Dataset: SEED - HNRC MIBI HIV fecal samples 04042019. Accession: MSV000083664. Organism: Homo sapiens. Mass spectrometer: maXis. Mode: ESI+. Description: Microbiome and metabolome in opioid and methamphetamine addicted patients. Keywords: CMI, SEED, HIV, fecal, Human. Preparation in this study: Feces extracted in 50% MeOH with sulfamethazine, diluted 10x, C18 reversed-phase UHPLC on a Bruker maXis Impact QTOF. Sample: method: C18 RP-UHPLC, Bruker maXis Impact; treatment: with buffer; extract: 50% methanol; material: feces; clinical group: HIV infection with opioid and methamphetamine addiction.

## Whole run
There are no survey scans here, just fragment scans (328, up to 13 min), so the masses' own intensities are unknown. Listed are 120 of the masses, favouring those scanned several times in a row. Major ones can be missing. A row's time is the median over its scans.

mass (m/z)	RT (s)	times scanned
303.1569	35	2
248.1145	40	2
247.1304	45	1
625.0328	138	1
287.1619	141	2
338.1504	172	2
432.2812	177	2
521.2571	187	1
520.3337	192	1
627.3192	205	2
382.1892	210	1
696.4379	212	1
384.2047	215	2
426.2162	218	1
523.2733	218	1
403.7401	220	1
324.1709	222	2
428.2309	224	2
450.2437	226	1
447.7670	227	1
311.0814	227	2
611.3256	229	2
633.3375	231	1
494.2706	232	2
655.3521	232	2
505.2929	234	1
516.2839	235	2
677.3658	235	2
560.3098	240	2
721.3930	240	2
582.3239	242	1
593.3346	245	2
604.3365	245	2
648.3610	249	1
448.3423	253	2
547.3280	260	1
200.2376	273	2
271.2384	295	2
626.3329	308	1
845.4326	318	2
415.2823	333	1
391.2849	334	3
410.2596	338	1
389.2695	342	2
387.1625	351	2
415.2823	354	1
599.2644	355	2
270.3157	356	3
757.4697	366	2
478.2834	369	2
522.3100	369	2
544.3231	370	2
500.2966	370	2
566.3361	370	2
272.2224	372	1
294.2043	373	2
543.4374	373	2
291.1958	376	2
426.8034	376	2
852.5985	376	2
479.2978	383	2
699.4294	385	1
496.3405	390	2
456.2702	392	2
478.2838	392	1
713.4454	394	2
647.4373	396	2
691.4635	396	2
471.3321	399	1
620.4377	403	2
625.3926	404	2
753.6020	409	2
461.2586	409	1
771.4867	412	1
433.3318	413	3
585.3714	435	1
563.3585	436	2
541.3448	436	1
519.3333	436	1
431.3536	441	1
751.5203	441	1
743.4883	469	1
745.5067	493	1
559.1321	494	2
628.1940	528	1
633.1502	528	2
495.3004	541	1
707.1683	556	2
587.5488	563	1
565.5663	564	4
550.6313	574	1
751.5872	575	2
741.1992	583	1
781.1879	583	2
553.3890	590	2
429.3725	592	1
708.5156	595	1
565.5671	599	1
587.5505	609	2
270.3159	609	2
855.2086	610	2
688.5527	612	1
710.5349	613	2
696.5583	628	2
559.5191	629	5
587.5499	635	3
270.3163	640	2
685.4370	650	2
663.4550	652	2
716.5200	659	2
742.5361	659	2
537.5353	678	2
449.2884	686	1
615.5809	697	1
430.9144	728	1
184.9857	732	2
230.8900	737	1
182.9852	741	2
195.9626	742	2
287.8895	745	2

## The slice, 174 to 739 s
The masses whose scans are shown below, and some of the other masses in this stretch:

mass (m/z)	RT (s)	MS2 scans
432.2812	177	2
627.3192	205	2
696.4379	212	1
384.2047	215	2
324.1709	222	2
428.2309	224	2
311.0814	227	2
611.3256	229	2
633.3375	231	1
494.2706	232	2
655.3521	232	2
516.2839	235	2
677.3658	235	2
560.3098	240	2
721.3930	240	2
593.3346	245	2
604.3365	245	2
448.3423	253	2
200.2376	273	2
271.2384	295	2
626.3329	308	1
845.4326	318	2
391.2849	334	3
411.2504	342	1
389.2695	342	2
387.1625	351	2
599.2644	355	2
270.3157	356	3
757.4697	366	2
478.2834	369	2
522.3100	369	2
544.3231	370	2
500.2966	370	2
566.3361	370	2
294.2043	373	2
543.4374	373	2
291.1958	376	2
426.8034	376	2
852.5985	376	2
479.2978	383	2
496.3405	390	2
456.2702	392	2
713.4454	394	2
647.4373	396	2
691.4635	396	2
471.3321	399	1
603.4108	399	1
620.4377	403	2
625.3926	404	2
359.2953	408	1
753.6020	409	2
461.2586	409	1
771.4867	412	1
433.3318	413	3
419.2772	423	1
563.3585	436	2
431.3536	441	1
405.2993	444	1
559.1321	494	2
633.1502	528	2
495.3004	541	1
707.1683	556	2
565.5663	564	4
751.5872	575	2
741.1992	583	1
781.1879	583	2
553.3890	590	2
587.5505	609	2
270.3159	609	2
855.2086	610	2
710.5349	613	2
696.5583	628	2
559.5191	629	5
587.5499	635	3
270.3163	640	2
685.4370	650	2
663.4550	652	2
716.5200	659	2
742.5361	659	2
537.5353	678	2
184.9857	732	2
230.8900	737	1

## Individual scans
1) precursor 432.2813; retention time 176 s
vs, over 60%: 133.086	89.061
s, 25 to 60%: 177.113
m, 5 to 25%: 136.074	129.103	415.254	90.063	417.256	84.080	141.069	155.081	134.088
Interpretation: [M+NH4]+ of C18H38O10, probably Nonaethylene glycol, OCCOCCOCCOCCOCCOCCOCCOCCOCCO. Estimated probability 0.84. Likely class: Organooxygen compounds.
Annotated peaks: 89.061: C4H9O2+ (piece *CCOCCO) | 133.086: C6H13O3+ (piece *CCOCCOCCO) | 177.113: C8H17O4+ (piece *CCOCCOCCOCCO) | 415.254: C18H39O10+ (loss of NH3)
Structure candidates for C18H38O10 [M+NH4]+, most likely first: Nonaethylene glycol, OCCOCCOCCOCCOCCOCCOCCOCCOCCO (84%) | none of these (16%)

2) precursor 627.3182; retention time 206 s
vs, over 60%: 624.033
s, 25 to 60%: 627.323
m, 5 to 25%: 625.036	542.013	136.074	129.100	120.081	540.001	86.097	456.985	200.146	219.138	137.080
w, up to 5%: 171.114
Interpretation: Low-mass fragments fit 120.081 C8H10N+, 86.097 C5H12N+. No confident formula. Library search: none.

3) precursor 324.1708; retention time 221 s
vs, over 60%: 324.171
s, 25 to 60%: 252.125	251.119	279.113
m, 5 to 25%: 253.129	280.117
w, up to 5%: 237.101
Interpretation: [M+H]+ of C19H21N3O2; a weak lead is COc1ccc(-c2nc3ccc(C)cn3c2CC(=O)N(C)C)cc1 or something close to it. Estimated probability 0.52. Likely class: Azoles.
Annotated peaks: 251.119: C16H15N2O+ (loss of C3H7NO) | 252.125: C16H16N2O+• | 279.113: C17H15N2O2+ (loss of C2H7N) | 324.171: C19H22N3O2+ (precursor)
Structure candidates for C19H21N3O2 [M+H]+, most likely first: COc1ccc(-c2nc3ccc(C)cn3c2CC(=O)N(C)C)cc1 (13%) | Cc1ccc(-c2[nH]c3cc(=O)c(C)cn3c2CC(=O)N(C)C)cc1 (6%) | Cc1ccc(-c2nc3c(O)cc(C)cn3c2CC(=O)N(C)C)cc1 (5%) | none of these (76%)

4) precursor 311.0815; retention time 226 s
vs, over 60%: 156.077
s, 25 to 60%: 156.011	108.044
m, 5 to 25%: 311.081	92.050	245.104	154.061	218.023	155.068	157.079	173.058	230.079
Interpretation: [M+H]+ of C12H14N4O4S, probably Sulfadimethoxine, COc1cc(NS(=O)(=O)c2ccc(N)cc2)nc(OC)n1. Estimated probability 0.79. Likely class: Benzene and substituted derivatives.
Annotated peaks: 92.050: C6H6N+ (piece *c1ccc(N)cc1) | 108.044: C6H6NO+ | 154.061: C6H8N3O2+ (piece *Nc1cc(OC)nc(OC)n1) | 156.011: C6H6NO2S+ (piece *S(=O)(=O)c1ccc(N)cc1) | 156.077: C6H10N3O2+ (piece *Nc1cc(OC)nc(OC)n1) | 218.023: C6H8N3O4S+ (piece *S(=O)(=O)Nc1cc(OC)nc(OC)n1) | 245.104: C12H13N4O2+ (loss of H2O2S) | 311.081: C12H15N4O4S+ (precursor)
Structure candidates for C12H14N4O4S [M+H]+, most likely first: Sulfadimethoxine, COc1cc(NS(=O)(=O)c2ccc(N)cc2)nc(OC)n1 (79%) | sulphamoprine, COc1cc(OC)nc(NS(=O)(=O)c2ccc(N)cc2)n1 (9%) | Sulfadoxine, COc1ncnc(NS(=O)(=O)c2ccc(N)cc2)c1OC (5%) | none of these (7%)

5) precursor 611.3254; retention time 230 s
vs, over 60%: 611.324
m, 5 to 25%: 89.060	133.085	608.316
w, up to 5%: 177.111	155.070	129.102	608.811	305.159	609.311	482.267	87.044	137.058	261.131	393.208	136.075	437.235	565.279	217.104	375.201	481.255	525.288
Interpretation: Low-mass fragments fit 155.070 C8H11O3+, 136.075 C8H10NO+, 87.044 C4H7O2+. Often a marker: 136.075 (tyrosine immonium); isomers are possible. No confident formula. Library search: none.

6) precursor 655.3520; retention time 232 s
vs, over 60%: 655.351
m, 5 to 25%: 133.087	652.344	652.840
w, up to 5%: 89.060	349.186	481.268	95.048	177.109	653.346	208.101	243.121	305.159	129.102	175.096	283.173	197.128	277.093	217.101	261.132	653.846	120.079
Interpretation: Low-mass fragments fit 133.087 C6H13O3+, 129.102 C6H13N2O+, 89.060 C4H9O2+. Often a marker: 133.087 (polyethylene glycol unit), 89.060 (polyethylene glycol unit); isomers are possible. No confident formula. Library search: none.

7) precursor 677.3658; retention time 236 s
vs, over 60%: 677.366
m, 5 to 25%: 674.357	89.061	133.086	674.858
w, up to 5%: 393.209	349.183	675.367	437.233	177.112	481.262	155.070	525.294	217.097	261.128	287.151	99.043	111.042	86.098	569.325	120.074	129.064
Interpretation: Low-mass fragments fit 155.070 C8H11O3+, 133.086 C6H13O3+. Often a marker: 133.086 (polyethylene glycol unit); isomers are possible. No confident formula. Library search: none.

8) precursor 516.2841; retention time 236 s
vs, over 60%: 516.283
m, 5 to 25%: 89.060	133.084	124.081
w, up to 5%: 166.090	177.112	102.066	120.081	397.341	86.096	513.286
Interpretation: Low-mass fragments fit 120.081 C8H10N+, 102.066 C3H8N3O+, 86.096 C5H12N+. Often a marker: 120.081 (phenylalanine immonium), 86.096 (leucine or isoleucine immonium); isomers are possible. No confident formula. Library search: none.

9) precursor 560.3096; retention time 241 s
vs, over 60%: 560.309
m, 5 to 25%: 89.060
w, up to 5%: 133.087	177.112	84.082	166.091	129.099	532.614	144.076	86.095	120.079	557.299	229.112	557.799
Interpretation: Low-mass fragments fit 133.087 C6H13O3+, 89.060 C4H9O2+. Often a marker: 133.087 (polyethylene glycol unit), 89.060 (polyethylene glycol unit); isomers are possible. No confident formula. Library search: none.

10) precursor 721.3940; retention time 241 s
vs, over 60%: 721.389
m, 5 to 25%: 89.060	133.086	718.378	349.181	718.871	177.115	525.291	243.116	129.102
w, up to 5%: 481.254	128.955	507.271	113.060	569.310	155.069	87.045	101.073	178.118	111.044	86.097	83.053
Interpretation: Low-mass fragments fit 133.086 C6H13O3+, 113.060 C6H9O2+, 111.044 C6H7O2+, 89.060 C4H9O2+, 86.097 C5H12N+. Often a marker: 133.086 (polyethylene glycol unit), 89.060 (polyethylene glycol unit), 86.097 (leucine or isoleucine immonium); isomers are possible. No confident formula. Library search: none.

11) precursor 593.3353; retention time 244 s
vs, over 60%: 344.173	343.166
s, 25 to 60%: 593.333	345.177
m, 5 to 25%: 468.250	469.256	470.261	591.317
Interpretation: Ion C33H45N4O6+, likely [M+H]+ of C33H44N4O6; structure open. Estimated probability 0.88. Likely class: Tetrapyrroles and derivatives.
Annotated peaks: 343.166: C19H23N2O4+ | 344.173: C19H24N2O4+• | 468.250: C26H34N3O5+ (loss of C7H11NO) | 593.333: C33H45N4O6+ (precursor)
Structure candidates for C33H44N4O6 [M+H]+, most likely first: CCC1=C(C)C(=O)NC1CC1=NC(=Cc2[nH]c(CC3NC(=O)C(CC)C3C)c(C)c2CCC(=O)O)C(CCC(=O)O)=C1C (in silico) (12%) | CCC=C(C)C(Cc1[nH]c(C=C2N=C(CC3NC(=O)C(C)=C3CC)C(C)=C2CCC(=O)O)c(CCC(=O)O)c1C)NC=O (4%) | none of these (84%)

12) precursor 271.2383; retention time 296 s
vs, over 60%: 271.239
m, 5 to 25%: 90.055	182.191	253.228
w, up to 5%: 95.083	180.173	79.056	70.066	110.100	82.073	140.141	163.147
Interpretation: Ion formula probably C15H31N2O2+. A better scan would help confirm this. Estimated probability 0.72.
Annotated peaks: 70.066: C4H8N+ | 90.055: C3H8NO2+ (loss of C12H23N) | 182.191: C12H24N+ (loss of C3H7NO2) | 253.228: C15H29N2O+ (loss of H2O) | 271.239: C15H31N2O2+ (precursor)

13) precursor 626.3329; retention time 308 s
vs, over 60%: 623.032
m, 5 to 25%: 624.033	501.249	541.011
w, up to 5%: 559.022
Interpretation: Ion formula probably C31H44N7O7+. Some main peaks are unassigned, so the spectrum may be mixed.

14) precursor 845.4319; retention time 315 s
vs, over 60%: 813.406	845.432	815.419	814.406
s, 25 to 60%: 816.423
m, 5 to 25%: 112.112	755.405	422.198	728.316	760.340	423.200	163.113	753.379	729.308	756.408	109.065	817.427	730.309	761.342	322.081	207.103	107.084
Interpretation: Ion C46H61N4O11+, likely [M+H]+ of C46H60N4O11; structure open.

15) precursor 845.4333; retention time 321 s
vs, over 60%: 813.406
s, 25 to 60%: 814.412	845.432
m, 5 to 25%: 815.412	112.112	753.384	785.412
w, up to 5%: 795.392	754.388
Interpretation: Ion C46H61N4O11+, likely [M+H]+ of C46H60N4O11; structure open. Estimated probability 0.80. Likely class: Macrolactams.
Annotated peaks: 112.112: C7H14N+ | 785.412: C44H57N4O9+ (loss of C2H4O2) | 813.406: C45H57N4O10+ (loss of CH4O) | 845.432: C46H61N4O11+ (precursor)
Structure candidates for C46H60N4O11 [M+H]+, most likely first: C=C1C=CC=C(C)C(=O)Nc2c(O)c3c(O)c(C)c4c(c3c3c2=NC2(CCN(CC(C)C)CC2)N=3)C(=O)C(C)(OC=CC(OC)C(C)C(OC(C)=O)C(C)C(O)C(C)C1O)O4 (6%) | COC1C=COC2(C)Oc3c(C)c(O)c4c(c3C2=O)C2=NC3(CCN(CC(C)C)CC3)NC2=C(NC(=O)C(C)=CC=CC(C)C(O)C(C)C(=O)C(C)C(OC(C)=O)C1C)C4=O (in silico) (5%) | COC1C=COC2(C)Oc3c(C)c(O)c4c(O)c(c5c(c4c3C2=O)NC2(CCN(CC(C)C)CC2)N=5)=NC(=O)C(C)=CC=CC(C)=C(O)C(C)C(O)C(C)C(OC(C)=O)C1C (4%) | COC1C=COC2(C)Oc3c(C)c(O)c4c(O)c(c5c(c4c3C2=O)=NC2(CCN(CC(C)C)CC2)N=5)NC(=O)C(C)=CC=CC(C)C(O)C(C)C(=O)C(C)C(OC(C)=O)C1C (4%) | none of these (81%)

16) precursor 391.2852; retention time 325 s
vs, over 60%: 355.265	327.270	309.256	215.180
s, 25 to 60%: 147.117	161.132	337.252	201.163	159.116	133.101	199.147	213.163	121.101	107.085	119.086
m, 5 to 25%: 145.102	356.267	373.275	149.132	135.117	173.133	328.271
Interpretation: The ion is C24H39O4+. Estimated probability 1.00. Likely class: Steroids and steroid derivatives.
Annotated peaks: 107.085: C8H11+ | 119.086: C9H11+ | 121.101: C9H13+ | 133.101: C10H13+ | 135.117: C10H15+ | 145.102: C11H13+ | 147.117: C11H15+ | 149.132: C11H17+ | 159.116: C12H15+ | 161.132: C12H17+ | 173.133: C13H17+ | 199.147: C15H19+ (loss of C9H20O4) | 201.163: C15H21+ (loss of C9H18O4) | 213.163: C16H21+ (loss of C8H18O4) | 215.180: C16H23+ (loss of C8H16O4) | 337.252: C24H33O+ (loss of 3 H2O) | 373.275: C24H37O3+ (loss of H2O)

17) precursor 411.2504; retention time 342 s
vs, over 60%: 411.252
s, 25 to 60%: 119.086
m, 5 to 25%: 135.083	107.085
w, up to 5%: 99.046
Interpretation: [M+Na]+ of C24H36O4; best candidate, uncertain: 3,12-Diketocholanic acid, CC(CCC(=O)O)C1CCC2C3CCC4CC(=O)CCC4(C)C3CC(=O)C12C. A better scan would help confirm this. Estimated probability 0.52.
Annotated peaks: 107.085: C8H11+ | 119.086: C9H11+ | 411.252: C24H36NaO4+ (precursor)
Structure candidates for C24H36O4 [M+Na]+, most likely first: 3,12-Diketocholanic acid, CC(CCC(=O)O)C1CCC2C3CCC4CC(=O)CCC4(C)C3CC(=O)C12C (52%) | 3,7-Diketocholanic acid, CC(CCC(=O)O)C1CCC2C3C(=O)CC4CC(=O)CCC4(C)C3CCC12C (9%) | 3,6-Diketocholanic acid, CC(CCC(=O)O)C1CCC2C3CC(=O)C4CC(=O)CCC4(C)C3CCC12C (7%) | none of these (32%)

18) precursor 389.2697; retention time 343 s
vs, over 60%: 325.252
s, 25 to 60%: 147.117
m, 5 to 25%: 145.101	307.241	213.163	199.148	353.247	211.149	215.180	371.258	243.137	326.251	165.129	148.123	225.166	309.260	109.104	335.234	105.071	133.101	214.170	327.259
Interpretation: Comes out with scan 17, and together they fit one molecule, C24H36O4, as [M+Na]+ there and [M+H]+ here. [M+H]+ of C24H36O4; best candidate, uncertain: 3,12-Diketocholanic acid, CC(CCC(=O)O)C1CCC2C3CCC4CC(=O)CCC4(C)C3CC(=O)C12C. Estimated probability 0.67. Likely class: Steroids and steroid derivatives.
Annotated peaks: 105.071: C8H9+ | 133.101: C10H13+ | 145.101: C11H13+ | 147.117: C11H15+ | 199.148: C15H19+ (loss of C9H18O4) | 211.149: C16H19+ (loss of C8H18O4) | 215.180: C16H23+ (loss of C8H14O4) | 325.252: C23H33O+ (loss of CH2O2 + H2O) | 353.247: C24H33O2+ (loss of 2 H2O) | 371.258: C24H35O3+ (loss of H2O)
Structure candidates for C24H36O4 [M+H]+, most likely first: 3,12-Diketocholanic acid, CC(CCC(=O)O)C1CCC2C3CCC4CC(=O)CCC4(C)C3CC(=O)C12C (67%) | 7,12-Dioxo-5beta-cholan-24-oic acid, CC(CCC(=O)O)C1CCC2C3C(=O)CC4CCCCC4(C)C3CC(=O)C12C (3%) | none of these (30%)

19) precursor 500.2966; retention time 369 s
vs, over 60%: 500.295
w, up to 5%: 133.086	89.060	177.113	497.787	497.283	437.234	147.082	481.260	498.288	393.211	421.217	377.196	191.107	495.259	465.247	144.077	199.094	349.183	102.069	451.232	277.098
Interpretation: Low-mass fragments fit 144.077 C5H10N3O2+, 133.086 C6H13O3+, 89.060 C4H9O2+. Often a marker: 133.086 (polyethylene glycol unit), 89.060 (polyethylene glycol unit); isomers are possible. No confident formula. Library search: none.

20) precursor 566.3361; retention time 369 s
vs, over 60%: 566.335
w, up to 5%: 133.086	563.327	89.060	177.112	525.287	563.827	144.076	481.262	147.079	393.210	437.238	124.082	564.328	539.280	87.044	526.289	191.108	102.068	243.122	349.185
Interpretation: Low-mass fragments fit 133.086 C6H13O3+, 89.060 C4H9O2+, 87.044 C4H7O2+. Often a marker: 133.086 (polyethylene glycol unit), 89.060 (polyethylene glycol unit); isomers are possible. No confident formula. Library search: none.

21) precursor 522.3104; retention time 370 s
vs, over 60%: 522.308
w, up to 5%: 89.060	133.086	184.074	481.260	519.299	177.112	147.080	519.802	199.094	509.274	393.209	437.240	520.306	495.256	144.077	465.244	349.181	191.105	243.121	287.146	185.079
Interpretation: Low-mass fragments fit 144.077 C5H10N3O2+, 133.086 C6H13O3+, 89.060 C4H9O2+. Often a marker: 133.086 (polyethylene glycol unit), 89.060 (polyethylene glycol unit); isomers are possible. No confident formula. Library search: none.

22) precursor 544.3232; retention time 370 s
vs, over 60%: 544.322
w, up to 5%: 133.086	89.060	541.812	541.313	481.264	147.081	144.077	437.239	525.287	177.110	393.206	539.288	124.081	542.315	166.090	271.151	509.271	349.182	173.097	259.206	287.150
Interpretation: Low-mass fragments fit 133.086 C6H13O3+, 89.060 C4H9O2+. Often a marker: 133.086 (polyethylene glycol unit), 89.060 (polyethylene glycol unit); isomers are possible. No confident formula. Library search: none.

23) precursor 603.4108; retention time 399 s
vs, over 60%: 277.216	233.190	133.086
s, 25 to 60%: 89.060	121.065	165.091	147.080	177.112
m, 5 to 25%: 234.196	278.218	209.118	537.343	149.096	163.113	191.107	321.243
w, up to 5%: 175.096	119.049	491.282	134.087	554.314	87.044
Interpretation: [M+H]+ of C32H58O10; best candidate, uncertain: Igepal CA, CC(C)(C)CC(C)(C)c1ccc(OCCOCCOCCOCCOCCOCCOCCOCCOCCO)cc1. Estimated probability 0.54. Likely class: Benzene and substituted derivatives.
Annotated peaks: 87.044: C4H7O2+ | 89.060: C4H9O2+ | 119.049: C8H7O+ | 121.065: C8H9O+ | 133.086: C6H13O3+ | 147.080: C10H11O+ | 149.096: C10H13O+ | 163.113: C11H15O+ | 165.091: C10H13O2+ | 175.096: C8H15O4+ | 177.112: C8H17O4+ | 191.107: C12H15O2+ | 209.118: C12H17O3+ | 233.190: C16H25O+ | 277.216: C18H29O2+ | 321.243: C20H33O3+ | 537.343: C30H49O8+
Structure candidates for C32H58O10 [M+H]+, most likely first: Igepal CA, CC(C)(C)CC(C)(C)c1ccc(OCCOCCOCCOCCOCCOCCOCCOCCOCCO)cc1 (54%) | none of these (46%)

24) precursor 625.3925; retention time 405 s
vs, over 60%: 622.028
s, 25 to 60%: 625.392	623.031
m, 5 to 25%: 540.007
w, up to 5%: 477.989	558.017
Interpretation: Comes out with scan 23, and together they fit one molecule, C32H58O10, as [M+H]+ there and [M+Na]+ here. So this ion is probably C32H58NaO10+.

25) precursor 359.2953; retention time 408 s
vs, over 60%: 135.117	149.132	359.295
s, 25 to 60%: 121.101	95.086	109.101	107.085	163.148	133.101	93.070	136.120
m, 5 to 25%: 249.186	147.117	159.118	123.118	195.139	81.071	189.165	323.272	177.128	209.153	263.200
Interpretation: [M+H-H2O]+ of C24H40O3; best candidate, uncertain: Lithocholic acid, CC(CCC(=O)O)C1CCC2C3CCC4CC(O)CCC4(C)C3CCC12C. Estimated probability 0.60. Likely class: Steroids and steroid derivatives.
Annotated peaks: 81.071: C6H9+ | 93.070: C7H9+ | 95.086: C7H11+ | 107.085: C8H11+ | 109.101: C8H13+ | 121.101: C9H13+ | 133.101: C10H13+ | 135.117: C10H15+ | 147.117: C11H15+ | 149.132: C11H17+ | 163.148: C12H19+ (loss of C12H20O2) | 177.128: C12H17O+ (loss of C12H22O) | 195.139: C12H19O2+ (loss of C12H20) | 209.153: C13H21O2+ (loss of C11H18) | 249.186: C16H25O2+ (loss of C8H14) | 359.295: C24H39O2+ (precursor)
Structure candidates for C24H40O3 [M+H-H2O]+, most likely first: Lithocholic acid, CC(CCC(=O)O)C1CCC2C3CCC4CC(O)CCC4(C)C3CCC12C (60%) | CC(CCC(=O)O)C1CCC2C3CCC4CCCC(O)C4(C)C3CCC12C (4%) | 7alpha-Hydroxy-5beta-cholan-24-oic Acid, CC(CCC(=O)O)C1CCC2C3C(O)CC4CCCCC4(C)C3CCC12C (3%) | none of these (33%)

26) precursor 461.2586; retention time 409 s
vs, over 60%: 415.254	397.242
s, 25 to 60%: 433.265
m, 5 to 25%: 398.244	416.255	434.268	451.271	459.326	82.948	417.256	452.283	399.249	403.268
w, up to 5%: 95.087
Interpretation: Neutral losses: CH2O2 to 415.254, CH2O2 + H2O to 397.242. Tentative formulas, best first: C24H37N4O3S+, score 0.35. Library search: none.

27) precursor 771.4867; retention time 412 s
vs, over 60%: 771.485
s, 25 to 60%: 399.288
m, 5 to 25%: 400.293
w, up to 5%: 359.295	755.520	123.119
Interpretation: Ion C39H72NaO13+, likely [M+Na]+ of C39H72O13; structure open. Another ion of the same compound would help confirm this. Estimated probability 0.72.
Annotated peaks: 359.295: C24H39O2+ | 399.288: C24H40NaO3+ | 771.485: C39H72NaO13+ (precursor)

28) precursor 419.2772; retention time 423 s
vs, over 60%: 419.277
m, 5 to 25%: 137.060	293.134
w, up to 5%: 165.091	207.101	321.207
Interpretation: Ion formula probably C23H40NaO5+. A better scan would help confirm this. Estimated probability 0.72.
Annotated peaks: 137.060: C8H9O2+ | 165.091: C10H13O2+ | 207.101: C12H15O3+ | 321.207: C19H29O4+ | 419.277: C23H40NaO5+ (precursor)

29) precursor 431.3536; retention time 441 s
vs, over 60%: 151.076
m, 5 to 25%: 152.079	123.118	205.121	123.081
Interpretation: Ion C28H47O3+, likely [M+H]+ of C28H46O3; structure open. Estimated probability 0.84. Likely class: Prenol lipids.
Annotated peaks: 123.081: C8H11O+ | 151.076: C9H11O2+
Structure candidates for C28H46O3 [M+H]+, most likely first: Cc1c(O)cc2c(c1C)OC(C)(CCCC(C)CCCC(C)CCCC(C)C=O)CC2 (in silico) (8%) | Cc1c(O)cc2c(c1C)OC(C)(CCCC(C)CCCC(C)CCCC(C)C)CC2=O (4%) | Cc1c(O)cc2c(c1C)OC(C)(CCCC(C)CCCC(C)CCC1OC1(C)C)CC2 (in silico) (3%) | none of these (85%)

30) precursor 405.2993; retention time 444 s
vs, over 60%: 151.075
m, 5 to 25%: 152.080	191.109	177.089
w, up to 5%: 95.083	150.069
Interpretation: Ion formula probably C25H41O4+. A better scan would help confirm this. Estimated probability 0.69.
Annotated peaks: 151.075: C9H11O2+
Structure candidates for C25H40O4 [M+H]+, most likely first: 11'-Carboxy-gamma-chromanol, Cc1c(O)cc2c(c1C)OC(C)(CCCC(C)CCCC(C)CCC(=O)O)CC2 (44%) | none of these (56%)

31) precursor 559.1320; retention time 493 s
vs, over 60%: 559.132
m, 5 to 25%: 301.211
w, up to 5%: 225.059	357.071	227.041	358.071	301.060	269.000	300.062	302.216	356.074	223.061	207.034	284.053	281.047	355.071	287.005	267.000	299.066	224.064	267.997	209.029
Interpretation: Likely siloxane background ion. A better scan would help confirm this. Estimated probability 0.93.

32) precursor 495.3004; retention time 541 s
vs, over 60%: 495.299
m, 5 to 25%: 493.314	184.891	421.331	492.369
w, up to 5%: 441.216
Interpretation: Ion formula probably C33H39N2O2+. A better scan would help confirm this.

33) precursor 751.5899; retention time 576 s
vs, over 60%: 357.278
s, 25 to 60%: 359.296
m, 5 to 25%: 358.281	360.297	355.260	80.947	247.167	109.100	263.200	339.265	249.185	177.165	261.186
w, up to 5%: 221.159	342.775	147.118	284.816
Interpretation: Ion C48H79O6+, likely [M+H]+ of C48H78O6; structure open. A better scan would help confirm this. Estimated probability 0.77.
Annotated peaks: 109.100: C8H13+ | 249.185: C16H25O2+ | 263.200: C17H27O2+ | 357.278: C24H37O2+
Structure candidates for C48H78O6 [M+H]+, most likely first: CC(CCC(=O)O)C1CCC2C3CCC4CC(OC(=O)CCC(C)C5CCC6C7CC(O)C8CC(O)CCC8(C)C7CCC56C)CCC4(C)C3CCC12C (9%) | CC(CCC(=O)OC1CCC2(C)C(CCC3C2CC(O)C2(C)C(C(C)CCC(=O)O)CCC32)C1)C1CCC2C3CCC4CC(O)CCC4(C)C3CCC12C (6%) | CC(CCC(=O)O)C1CCC2C3CCC4CC(OC(=O)CCC(C)C5CCC6C7CCC8CC(O)CCC8(C)C7CC(O)C56C)CCC4(C)C3CCC12C (5%) | CC(CCC(=O)OC1CCC2(C)C(C1)CC(O)C1C2CCC2(C)C(C(C)CCC(=O)O)CCC12)C1CCC2C3CCC4CC(O)CCC4(C)C3CCC12C (in silico) (5%) | CC(CCC(=O)O)C1CCC2C3CCC4CC(OC(=O)CCC(C)C5CCC6C7C(O)CC8CC(O)CCC8(C)C7CCC56C)CCC4(C)C3CCC12C (4%) | none of these (71%)

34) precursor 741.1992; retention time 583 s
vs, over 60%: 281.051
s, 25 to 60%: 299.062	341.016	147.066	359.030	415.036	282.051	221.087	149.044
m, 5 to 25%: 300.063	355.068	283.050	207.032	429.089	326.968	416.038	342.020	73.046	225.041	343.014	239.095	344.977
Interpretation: Low-mass fragments fit 147.066 C6H11O4+. No confident formula. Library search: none.

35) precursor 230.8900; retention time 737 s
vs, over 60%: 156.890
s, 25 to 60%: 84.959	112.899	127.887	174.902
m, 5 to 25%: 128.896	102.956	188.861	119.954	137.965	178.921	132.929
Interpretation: Likely inorganic or metal-containing ion. Estimated probability 0.80.

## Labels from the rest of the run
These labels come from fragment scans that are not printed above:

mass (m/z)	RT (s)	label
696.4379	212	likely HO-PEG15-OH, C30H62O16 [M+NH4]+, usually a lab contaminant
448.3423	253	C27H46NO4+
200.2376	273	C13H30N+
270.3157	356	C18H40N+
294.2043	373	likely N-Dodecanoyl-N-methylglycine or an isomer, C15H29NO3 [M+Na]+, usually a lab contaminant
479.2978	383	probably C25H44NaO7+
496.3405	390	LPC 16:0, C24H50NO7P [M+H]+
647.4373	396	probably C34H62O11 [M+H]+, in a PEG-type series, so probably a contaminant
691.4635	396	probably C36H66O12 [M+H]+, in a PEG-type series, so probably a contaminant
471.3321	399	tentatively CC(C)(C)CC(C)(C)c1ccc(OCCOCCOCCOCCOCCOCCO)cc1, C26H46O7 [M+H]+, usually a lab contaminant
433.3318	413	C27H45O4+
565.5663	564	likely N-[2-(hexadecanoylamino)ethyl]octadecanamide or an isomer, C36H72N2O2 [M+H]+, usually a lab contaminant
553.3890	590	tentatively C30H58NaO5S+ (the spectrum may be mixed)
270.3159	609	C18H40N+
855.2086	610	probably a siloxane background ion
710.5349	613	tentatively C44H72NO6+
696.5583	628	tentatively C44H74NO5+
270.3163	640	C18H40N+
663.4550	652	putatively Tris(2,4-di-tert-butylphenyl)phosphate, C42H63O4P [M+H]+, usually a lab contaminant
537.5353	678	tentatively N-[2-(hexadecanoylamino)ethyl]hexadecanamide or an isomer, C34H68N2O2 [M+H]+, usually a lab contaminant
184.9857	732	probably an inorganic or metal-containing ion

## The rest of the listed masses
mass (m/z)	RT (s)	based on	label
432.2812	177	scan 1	likely Nonaethylene glycol, C18H38O10 [M+NH4]+, usually a lab contaminant
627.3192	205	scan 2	no label
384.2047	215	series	likely a PEG-type polymer or detergent, in a series with steps of C2H4O
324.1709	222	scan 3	tentatively COc1ccc(-c2nc3ccc(C)cn3c2CC(=O)N(C)C)cc1 or an isomer, C19H21N3O2 [M+H]+
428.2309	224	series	likely a PEG-type polymer or detergent, in a series with steps of C2H4O
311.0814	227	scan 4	likely Sulfadimethoxine, C12H14N4O4S [M+H]+, often an added standard
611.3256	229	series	likely a PEG-type polymer or detergent, in a series with steps of C2H4O
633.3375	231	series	likely a PEG-type polymer or detergent, in a series with steps of C2H4O
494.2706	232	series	likely a PEG-type polymer or detergent, in a series with steps of C2H4O
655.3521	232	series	likely a PEG-type polymer or detergent, in a series with steps of C2H4O
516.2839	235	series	likely a PEG-type polymer or detergent, in a series with steps of C2H4O
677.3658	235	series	likely a PEG-type polymer or detergent, in a series with steps of C2H4O
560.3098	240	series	likely a PEG-type polymer or detergent, in a series with steps of C2H4O
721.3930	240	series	likely a PEG-type polymer or detergent, in a series with steps of C2H4O
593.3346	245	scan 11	probably C33H44N4O6 [M+H]+
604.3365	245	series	likely a PEG-type polymer or detergent, in a series with steps of C2H4O
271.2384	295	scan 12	tentatively C15H31N2O2+
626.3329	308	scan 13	tentatively C31H44N7O7+ (the spectrum may be mixed)
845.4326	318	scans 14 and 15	probably C46H60N4O11 [M+H]+
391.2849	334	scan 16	C24H39O4+
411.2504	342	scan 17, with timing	probably [M+Na]+ of the molecule that gives 389.2695 (tentatively 3,12-Diketocholanic acid)
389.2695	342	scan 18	tentatively 3,12-Diketocholanic acid, C24H36O4 [M+H]+
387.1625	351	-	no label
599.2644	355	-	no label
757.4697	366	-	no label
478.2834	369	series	likely a PEG-type polymer or detergent, in a series with steps of C2H4O
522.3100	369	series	likely a PEG-type polymer or detergent, in a series with steps of C2H4O
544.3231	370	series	likely a PEG-type polymer or detergent, in a series with steps of C2H4O
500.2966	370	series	likely a PEG-type polymer or detergent, in a series with steps of C2H4O
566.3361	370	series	likely a PEG-type polymer or detergent, in a series with steps of C2H4O
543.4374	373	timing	probably [2M+H]+ of the molecule that gives 294.2043 (likely N-Dodecanoyl-N-methylglycine or an isomer), usually a lab contaminant
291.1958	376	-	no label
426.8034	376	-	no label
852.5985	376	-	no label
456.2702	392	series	likely a PEG-type polymer or detergent, in a series with steps of C2H4O
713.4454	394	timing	probably [M+Na]+ of the molecule that gives 691.4635 (C36H66O12), in a PEG-type series, so probably a contaminant
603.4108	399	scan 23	tentatively Igepal CA, C32H58O10 [M+H]+, usually a lab contaminant
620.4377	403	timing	probably [M+NH4]+ of the molecule that gives 603.4108 (tentatively Igepal CA), usually a lab contaminant
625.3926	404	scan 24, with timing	probably [M+Na]+ of the molecule that gives 603.4108 (tentatively Igepal CA), usually a lab contaminant
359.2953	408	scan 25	tentatively Lithocholic acid, C24H40O3 [M+H-H2O]+
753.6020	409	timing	probably [2M+H]+ of the molecule that gives 359.2953 (tentatively Lithocholic acid)
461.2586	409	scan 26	no label
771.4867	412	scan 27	probably C39H72O13 [M+Na]+
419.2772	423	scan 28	tentatively C23H40NaO5+
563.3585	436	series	likely a PEG-type polymer or detergent, in a series with steps of C2H4O
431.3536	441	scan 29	probably C28H46O3 [M+H]+
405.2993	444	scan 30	tentatively C25H41O4+
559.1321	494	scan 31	probably a siloxane background ion
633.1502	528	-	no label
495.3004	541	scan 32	tentatively C33H39N2O2+
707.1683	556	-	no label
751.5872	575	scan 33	probably C48H78O6 [M+H]+
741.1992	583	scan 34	no label
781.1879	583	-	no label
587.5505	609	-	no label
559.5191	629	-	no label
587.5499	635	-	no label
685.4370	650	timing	probably [M+Na]+ of the molecule that gives 663.4550 (putatively Tris(2,4-di-tert-butylphenyl)phosphate), usually a lab contaminant
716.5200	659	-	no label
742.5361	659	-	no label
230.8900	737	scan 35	probably an inorganic or metal-containing ion

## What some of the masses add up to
- At 342 s, 2 masses probably come from one molecule, tentatively 3,12-Diketocholanic acid (C24H36O4): 389.2695 [M+H]+ and 411.2504 [M+Na]+.
- At 373 s, 2 masses probably come from one molecule, likely N-Dodecanoyl-N-methylglycine or an isomer (C15H29NO3), usually a lab contaminant: 294.2043 [M+Na]+ and 543.4374 [2M+H]+.
- At 396 s, 2 masses probably come from one molecule, C36H66O12, in a PEG-type series, so probably a contaminant: 691.4635 [M+H]+ and 713.4454 [M+Na]+.
- At 399 s, 3 masses probably come from one molecule, tentatively Igepal CA (C32H58O10), usually a lab contaminant: 603.4108 [M+H]+, 625.3926 [M+Na]+ and 620.4377 [M+NH4]+.
- At 408 s, 2 masses probably come from one molecule, tentatively Lithocholic acid (C24H40O3): 359.2953 [M+H-H2O]+ and 753.6020 [2M+H]+.
- At 652 s, 2 masses probably come from one molecule, putatively Tris(2,4-di-tert-butylphenyl)phosphate (C42H63O4P), usually a lab contaminant: 663.4550 [M+H]+ and 685.4370 [M+Na]+.